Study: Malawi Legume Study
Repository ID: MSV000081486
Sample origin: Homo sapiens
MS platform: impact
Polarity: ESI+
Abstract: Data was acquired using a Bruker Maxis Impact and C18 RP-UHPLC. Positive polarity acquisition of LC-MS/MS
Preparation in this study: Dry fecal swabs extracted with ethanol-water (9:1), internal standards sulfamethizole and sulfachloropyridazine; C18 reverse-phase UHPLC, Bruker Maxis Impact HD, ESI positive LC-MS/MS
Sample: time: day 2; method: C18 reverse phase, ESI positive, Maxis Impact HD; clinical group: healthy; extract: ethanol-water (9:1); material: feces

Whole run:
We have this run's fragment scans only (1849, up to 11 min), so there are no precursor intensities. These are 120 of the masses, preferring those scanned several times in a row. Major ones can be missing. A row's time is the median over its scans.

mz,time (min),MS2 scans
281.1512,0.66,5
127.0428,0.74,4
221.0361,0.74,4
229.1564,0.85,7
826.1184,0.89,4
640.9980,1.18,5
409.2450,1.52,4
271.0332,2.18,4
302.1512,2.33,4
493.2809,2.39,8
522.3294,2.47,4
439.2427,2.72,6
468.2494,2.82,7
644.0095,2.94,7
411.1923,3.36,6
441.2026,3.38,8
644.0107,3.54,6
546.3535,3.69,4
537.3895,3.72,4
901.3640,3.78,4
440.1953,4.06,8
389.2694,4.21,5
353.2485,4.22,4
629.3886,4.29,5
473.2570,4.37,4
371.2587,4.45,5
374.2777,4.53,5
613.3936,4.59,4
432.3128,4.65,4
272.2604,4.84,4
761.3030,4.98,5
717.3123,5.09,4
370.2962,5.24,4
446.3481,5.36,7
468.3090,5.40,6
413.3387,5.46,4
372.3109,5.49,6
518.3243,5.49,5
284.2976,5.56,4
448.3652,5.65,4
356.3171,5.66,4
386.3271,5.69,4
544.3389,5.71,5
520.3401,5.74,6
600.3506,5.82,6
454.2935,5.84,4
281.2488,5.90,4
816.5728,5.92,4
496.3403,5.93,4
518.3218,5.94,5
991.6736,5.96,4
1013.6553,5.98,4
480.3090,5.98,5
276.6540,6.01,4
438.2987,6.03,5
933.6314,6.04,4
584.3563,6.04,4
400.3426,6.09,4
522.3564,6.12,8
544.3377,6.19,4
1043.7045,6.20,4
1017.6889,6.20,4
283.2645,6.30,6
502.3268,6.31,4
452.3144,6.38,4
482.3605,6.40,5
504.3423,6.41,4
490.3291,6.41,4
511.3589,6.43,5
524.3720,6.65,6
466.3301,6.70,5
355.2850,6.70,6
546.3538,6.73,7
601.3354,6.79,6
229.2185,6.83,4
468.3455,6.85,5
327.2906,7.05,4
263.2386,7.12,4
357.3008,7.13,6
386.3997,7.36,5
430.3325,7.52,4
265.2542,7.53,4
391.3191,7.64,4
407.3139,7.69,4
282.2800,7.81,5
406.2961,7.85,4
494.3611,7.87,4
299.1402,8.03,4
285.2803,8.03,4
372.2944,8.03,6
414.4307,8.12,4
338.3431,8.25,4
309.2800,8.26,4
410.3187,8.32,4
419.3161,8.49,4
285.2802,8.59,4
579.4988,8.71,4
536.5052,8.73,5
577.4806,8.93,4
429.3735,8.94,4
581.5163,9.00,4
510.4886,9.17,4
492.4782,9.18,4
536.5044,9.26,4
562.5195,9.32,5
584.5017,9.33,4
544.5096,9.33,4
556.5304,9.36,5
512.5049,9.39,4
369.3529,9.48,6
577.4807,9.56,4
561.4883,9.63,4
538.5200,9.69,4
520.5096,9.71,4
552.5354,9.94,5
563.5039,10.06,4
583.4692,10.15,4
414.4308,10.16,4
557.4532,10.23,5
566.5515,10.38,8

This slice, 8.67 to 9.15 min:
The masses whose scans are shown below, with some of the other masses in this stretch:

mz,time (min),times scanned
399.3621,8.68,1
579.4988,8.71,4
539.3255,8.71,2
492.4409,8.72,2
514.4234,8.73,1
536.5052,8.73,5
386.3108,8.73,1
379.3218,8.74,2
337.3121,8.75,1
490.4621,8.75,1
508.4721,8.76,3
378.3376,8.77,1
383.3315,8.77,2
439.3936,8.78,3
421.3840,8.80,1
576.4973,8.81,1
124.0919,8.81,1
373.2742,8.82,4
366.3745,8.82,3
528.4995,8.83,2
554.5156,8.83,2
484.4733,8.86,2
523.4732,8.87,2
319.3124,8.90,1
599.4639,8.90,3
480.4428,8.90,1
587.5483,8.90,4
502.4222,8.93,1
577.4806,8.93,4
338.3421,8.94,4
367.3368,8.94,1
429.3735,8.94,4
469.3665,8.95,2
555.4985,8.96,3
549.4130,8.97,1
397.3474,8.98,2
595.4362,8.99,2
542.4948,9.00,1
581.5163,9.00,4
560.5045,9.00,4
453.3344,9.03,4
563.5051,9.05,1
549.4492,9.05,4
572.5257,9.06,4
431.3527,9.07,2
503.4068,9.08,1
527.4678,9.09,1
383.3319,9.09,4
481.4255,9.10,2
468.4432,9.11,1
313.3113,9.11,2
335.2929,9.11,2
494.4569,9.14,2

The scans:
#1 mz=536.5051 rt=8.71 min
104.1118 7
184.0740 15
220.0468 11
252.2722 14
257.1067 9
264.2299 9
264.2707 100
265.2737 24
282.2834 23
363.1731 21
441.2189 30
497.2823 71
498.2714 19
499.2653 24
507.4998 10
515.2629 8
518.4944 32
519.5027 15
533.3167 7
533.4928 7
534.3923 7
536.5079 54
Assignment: The fragments point to ceramide: Cer 18:1;O2/16:1, C34H65NO3, [M+H]+. Double-bond positions are not determined.
Annotated peaks:
- 536.5079: precursor
- 518.4944: C34H64NO2+ (H2O lost)
- 282.2834: C18H36NO+
- 264.2707: C18H34N+
- 252.2722: C17H34N+

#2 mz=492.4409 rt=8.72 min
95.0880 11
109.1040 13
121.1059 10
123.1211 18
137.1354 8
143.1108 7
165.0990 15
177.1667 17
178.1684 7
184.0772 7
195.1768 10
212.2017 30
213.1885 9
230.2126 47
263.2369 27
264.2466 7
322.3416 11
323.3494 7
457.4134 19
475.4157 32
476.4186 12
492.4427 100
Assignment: Tentative composition C31H58NO3+.

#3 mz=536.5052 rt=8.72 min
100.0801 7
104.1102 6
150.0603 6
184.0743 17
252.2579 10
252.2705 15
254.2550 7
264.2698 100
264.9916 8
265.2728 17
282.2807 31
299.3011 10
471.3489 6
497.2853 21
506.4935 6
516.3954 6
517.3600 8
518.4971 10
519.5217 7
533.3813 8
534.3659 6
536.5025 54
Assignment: The fragments point to ceramide: Cer 18:1;O2/16:1, C34H65NO3, [M+H]+.
Annotated peaks:
- 536.5025: precursor
- 518.4971: C34H64NO2+ (H2O lost)
- 506.4935: C33H64NO2+ (CH2O lost)
- 282.2807: C18H36NO+
- 264.2698: C18H34N+
- 252.2705: C17H34N+

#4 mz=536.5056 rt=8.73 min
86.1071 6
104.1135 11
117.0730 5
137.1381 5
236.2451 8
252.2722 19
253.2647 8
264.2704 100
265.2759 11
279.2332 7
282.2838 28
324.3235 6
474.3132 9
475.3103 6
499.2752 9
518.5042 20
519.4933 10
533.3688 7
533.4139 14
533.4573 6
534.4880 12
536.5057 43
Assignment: Cer 18:1;O2/16:1, C34H65NO3, [M+H]+; ceramide by its class-specific fragments.
Annotated peaks:
- 536.5057: precursor
- 279.2332: C18H31O2+
- 264.2704: C18H34N+
- 252.2722: C17H34N+

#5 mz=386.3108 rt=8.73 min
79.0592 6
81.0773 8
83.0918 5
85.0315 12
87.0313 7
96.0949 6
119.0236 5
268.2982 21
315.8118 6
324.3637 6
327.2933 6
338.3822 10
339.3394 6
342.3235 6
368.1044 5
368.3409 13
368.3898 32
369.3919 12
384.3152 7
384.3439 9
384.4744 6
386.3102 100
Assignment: Mass differences fit CO2 to 342.3235.

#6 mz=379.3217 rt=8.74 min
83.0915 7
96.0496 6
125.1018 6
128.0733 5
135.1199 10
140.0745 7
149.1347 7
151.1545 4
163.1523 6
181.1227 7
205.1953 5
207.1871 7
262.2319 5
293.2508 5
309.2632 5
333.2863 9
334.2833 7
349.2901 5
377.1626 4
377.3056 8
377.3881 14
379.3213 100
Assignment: Unknown.

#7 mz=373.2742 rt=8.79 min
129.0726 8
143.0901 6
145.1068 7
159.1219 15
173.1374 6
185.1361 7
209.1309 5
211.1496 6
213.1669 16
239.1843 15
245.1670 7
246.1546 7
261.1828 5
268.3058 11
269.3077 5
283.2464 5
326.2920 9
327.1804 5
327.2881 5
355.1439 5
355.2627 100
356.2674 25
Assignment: The ion is C24H37O3+. Likely class: Steroids and steroid derivatives.
Annotated peaks:
- 355.2627: C24H35O2+ (H2O lost)
- 283.2464: C21H31+ (C3H6O3 lost)
- 213.1669: C16H21+
- 211.1496: C16H19+

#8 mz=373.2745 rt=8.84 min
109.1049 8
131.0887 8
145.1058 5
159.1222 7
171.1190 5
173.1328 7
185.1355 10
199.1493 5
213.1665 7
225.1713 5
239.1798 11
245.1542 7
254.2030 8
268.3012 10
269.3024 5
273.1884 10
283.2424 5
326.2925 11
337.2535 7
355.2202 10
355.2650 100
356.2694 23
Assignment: The ion is C24H37O3+. Likely class: Steroids and steroid derivatives.
Annotated peaks:
- 355.2650: C24H35O2+ (H2O lost)
- 337.2535: C24H33O+ (2 H2O lost)
- 283.2424: C21H31+ (C3H6O3 lost)
- 273.1884: C18H25O2+
- 245.1542: C16H21O2+
- 239.1798: C18H23+
- 213.1665: C16H21+
- 199.1493: C15H19+
- 173.1328: C13H17+
- 171.1190: C13H15+

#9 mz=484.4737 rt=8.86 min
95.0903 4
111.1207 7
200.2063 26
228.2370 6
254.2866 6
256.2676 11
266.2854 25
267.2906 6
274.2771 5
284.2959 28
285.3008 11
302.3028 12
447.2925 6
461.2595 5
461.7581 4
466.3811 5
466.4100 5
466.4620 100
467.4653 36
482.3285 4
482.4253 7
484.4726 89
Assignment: C30H62NO3+; most likely C30H61NO3 as [M+H]+. No structure assigned. This scan alone may not settle the call.
Annotated peaks:
- 484.4726: precursor
- 466.4620: C30H60NO2+ (H2O lost)
- 284.2959: C18H38NO+
- 274.2771: C16H36NO2+
- 266.2854: C18H36N+
- 254.2866: C17H36N+

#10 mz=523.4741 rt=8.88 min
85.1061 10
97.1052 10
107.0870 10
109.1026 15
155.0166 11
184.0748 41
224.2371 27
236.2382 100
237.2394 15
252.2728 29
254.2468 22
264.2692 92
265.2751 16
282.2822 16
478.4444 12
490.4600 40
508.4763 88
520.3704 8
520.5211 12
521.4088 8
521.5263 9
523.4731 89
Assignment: Not annotated.

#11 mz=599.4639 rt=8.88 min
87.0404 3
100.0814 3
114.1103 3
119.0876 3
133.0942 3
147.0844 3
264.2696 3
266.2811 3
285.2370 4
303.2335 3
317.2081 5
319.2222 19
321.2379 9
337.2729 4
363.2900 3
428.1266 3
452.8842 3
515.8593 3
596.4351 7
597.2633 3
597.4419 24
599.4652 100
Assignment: Tentative composition C36H64NaO5+. This scan alone may not settle the call.

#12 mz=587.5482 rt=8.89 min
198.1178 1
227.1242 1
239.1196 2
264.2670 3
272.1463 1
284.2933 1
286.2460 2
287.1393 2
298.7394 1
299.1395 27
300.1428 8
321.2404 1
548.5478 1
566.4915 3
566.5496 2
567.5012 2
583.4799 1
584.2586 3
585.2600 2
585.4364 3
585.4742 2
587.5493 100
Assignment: Tentative composition C36H72N2NaO2+. This ion alone may not settle the call.

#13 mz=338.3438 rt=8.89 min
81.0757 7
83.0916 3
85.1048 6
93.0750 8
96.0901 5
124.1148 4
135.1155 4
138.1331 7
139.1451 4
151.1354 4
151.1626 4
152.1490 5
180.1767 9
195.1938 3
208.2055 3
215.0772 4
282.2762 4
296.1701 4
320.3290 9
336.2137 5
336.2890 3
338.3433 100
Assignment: Tentative composition C22H44NO+.

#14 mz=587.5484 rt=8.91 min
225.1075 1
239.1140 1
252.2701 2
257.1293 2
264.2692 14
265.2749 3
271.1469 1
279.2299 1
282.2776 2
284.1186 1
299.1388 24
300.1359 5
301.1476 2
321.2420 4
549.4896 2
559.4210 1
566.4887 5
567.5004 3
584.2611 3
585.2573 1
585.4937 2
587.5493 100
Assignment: Tentative composition C36H72N2NaO2+. This ion alone may not settle the call.

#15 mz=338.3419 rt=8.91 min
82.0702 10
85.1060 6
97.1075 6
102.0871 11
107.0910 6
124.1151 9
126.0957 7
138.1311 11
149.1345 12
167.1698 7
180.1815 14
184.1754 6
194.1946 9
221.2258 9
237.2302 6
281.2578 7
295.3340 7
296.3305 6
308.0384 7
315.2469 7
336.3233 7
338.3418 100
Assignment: Tentative composition C22H44NO+. This scan alone may not settle the call.

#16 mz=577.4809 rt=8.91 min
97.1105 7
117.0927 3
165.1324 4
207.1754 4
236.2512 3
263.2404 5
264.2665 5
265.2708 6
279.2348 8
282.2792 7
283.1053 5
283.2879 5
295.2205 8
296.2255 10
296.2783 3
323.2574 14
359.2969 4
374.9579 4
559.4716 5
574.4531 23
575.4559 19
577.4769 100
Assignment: Mass differences fit H2O to 559.4716.

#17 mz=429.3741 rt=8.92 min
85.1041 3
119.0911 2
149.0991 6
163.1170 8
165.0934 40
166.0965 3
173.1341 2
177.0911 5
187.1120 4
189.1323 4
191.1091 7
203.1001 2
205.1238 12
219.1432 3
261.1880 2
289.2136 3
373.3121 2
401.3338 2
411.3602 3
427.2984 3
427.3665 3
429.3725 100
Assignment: The ion is C29H49O2+. This scan alone may not settle the call.
Annotated peaks:
- 429.3725: precursor
- 373.3121: C25H41O2+ (C4H8 lost)
- 261.1880: C17H25O2+
- 205.1238: C13H17O2+
- 191.1091: C12H15O2+
- 187.1120: C13H15O+
- 177.0911: C11H13O2+
- 173.1341: C13H17+
- 165.0934: C10H13O2+

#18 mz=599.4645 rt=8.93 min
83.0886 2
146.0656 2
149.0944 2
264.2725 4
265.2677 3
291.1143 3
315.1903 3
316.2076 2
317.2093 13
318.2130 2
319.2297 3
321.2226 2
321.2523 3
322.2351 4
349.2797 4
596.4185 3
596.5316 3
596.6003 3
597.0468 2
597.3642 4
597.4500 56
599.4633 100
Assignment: Tentative composition C36H64NaO5+. This ion alone may not settle the call.

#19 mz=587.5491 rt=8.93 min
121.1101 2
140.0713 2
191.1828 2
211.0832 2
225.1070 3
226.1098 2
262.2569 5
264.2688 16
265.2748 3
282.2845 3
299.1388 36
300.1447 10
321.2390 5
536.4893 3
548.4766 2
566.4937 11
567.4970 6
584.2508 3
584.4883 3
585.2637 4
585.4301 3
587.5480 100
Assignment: Tentative composition C36H72N2NaO2+. This ion alone may not settle the call.

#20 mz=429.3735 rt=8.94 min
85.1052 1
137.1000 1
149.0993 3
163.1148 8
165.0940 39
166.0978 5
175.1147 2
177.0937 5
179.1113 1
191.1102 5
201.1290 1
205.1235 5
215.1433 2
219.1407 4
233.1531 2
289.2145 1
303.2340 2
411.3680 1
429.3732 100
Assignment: The ion is C29H49O2+. This scan alone may not settle the call.

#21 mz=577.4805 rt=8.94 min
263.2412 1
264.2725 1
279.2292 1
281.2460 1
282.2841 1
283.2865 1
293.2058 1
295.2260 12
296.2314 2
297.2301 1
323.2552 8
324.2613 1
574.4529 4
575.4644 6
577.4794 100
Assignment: Tentative composition C34H66NaO5+.
Annotated peaks:
- 577.4794: precursor
- 323.2552: C18H36NaO3+
- 281.2460: C16H34NaO2+
- 279.2292: C16H32NaO2+

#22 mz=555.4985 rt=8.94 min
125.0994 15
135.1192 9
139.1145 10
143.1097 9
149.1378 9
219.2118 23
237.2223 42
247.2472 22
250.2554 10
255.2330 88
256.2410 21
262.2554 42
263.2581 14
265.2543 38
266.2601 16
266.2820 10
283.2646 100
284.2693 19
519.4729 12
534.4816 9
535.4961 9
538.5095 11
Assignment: Tentative composition C34H67O5+. This scan alone may not settle the call.
Annotated peaks:
- 283.2646: C18H35O2+
- 265.2543: C18H33O+
- 255.2330: C16H31O2+
- 237.2223: C16H29O+
- 219.2118: C16H27+

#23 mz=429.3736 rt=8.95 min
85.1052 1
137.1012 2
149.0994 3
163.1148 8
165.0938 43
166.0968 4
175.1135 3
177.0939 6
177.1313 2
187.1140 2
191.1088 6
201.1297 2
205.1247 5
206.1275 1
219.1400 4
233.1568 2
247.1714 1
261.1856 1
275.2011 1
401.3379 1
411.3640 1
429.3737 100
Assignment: The ion is C29H49O2+. This scan alone may not settle the call.

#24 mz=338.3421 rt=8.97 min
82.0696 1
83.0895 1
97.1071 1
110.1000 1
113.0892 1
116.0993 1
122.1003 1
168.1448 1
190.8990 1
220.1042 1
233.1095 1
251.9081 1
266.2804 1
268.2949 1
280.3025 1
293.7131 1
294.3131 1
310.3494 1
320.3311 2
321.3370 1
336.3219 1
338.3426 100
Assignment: Tentative composition C22H44NO+.

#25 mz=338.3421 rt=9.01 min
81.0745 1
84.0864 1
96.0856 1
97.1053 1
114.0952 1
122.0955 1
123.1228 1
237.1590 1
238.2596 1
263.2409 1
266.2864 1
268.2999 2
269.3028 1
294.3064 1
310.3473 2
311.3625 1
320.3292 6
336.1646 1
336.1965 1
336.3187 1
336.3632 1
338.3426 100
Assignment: Tentative composition C22H44NO+.

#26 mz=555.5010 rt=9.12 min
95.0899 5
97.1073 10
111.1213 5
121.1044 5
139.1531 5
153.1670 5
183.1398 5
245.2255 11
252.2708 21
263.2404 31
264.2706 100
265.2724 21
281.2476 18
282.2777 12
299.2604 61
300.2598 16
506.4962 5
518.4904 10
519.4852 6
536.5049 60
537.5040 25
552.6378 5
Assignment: Tentative composition C34H67O5+. This scan alone may not settle the call. Some main peaks are unassigned, so the spectrum may be mixed.

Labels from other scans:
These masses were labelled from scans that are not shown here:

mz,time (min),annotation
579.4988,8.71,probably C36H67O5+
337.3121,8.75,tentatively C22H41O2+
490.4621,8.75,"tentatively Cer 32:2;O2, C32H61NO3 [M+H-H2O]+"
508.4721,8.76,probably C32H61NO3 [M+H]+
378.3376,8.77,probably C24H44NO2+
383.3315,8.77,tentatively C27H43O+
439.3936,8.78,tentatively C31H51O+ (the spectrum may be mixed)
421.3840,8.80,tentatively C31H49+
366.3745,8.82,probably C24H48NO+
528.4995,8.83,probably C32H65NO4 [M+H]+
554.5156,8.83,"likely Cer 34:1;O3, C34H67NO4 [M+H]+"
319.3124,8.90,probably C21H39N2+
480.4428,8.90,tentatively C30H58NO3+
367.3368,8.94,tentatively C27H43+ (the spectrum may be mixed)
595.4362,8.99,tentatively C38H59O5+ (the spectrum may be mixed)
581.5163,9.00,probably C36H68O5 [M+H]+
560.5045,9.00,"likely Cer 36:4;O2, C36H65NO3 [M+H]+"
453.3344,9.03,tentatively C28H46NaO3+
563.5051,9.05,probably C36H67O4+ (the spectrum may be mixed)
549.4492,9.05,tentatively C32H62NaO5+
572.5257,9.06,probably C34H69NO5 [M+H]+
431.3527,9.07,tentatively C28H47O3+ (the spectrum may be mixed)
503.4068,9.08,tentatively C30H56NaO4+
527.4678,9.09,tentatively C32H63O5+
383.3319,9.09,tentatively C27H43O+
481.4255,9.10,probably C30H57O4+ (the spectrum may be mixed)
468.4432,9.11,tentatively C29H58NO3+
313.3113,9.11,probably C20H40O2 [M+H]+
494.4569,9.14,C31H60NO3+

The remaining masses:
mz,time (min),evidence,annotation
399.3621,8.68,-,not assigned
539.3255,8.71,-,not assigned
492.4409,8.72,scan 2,tentatively C31H58NO3+
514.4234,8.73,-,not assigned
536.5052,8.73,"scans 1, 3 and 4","Cer 18:1;O2/16:1, C34H65NO3 [M+H]+"
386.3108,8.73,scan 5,not assigned
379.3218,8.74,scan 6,not assigned
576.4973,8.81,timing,probably [M+Na]+ of the molecule that gives 554.5156 (likely Cer 34:1;O3)
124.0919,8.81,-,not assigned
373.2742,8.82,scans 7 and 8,C24H37O3+
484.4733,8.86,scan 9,probably C30H61NO3 [M+H]+
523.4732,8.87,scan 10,not assigned
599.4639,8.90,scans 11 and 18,tentatively C36H64NaO5+
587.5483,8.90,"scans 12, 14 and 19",tentatively C36H72N2NaO2+
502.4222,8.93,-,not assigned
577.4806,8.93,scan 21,tentatively C34H66NaO5+
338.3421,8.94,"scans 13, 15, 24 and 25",tentatively C22H44NO+
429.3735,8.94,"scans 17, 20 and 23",probably C29H49O2+
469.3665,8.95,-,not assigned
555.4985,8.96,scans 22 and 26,tentatively C34H67O5+
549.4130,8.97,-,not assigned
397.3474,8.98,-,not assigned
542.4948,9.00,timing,probably [M+H-H2O]+ of the molecule that gives 560.5045 (likely Cer 36:4;O2)
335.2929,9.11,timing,probably [M+Na]+ of the molecule that gives 313.3113 (C20H40O2)

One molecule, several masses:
- At 8.83 min, 2 masses probably come from one molecule, likely Cer 34:1;O3 (C34H67NO4): 554.5156 [M+H]+ and 576.4973 [M+Na]+.
- At 9.00 min, 2 masses probably come from one molecule, likely Cer 36:4;O2 (C36H65NO3): 560.5045 [M+H]+ and 542.4948 [M+H-H2O]+.
- At 9.11 min, 2 masses probably come from one molecule, C20H40O2: 313.3113 [M+H]+ and 335.2929 [M+Na]+.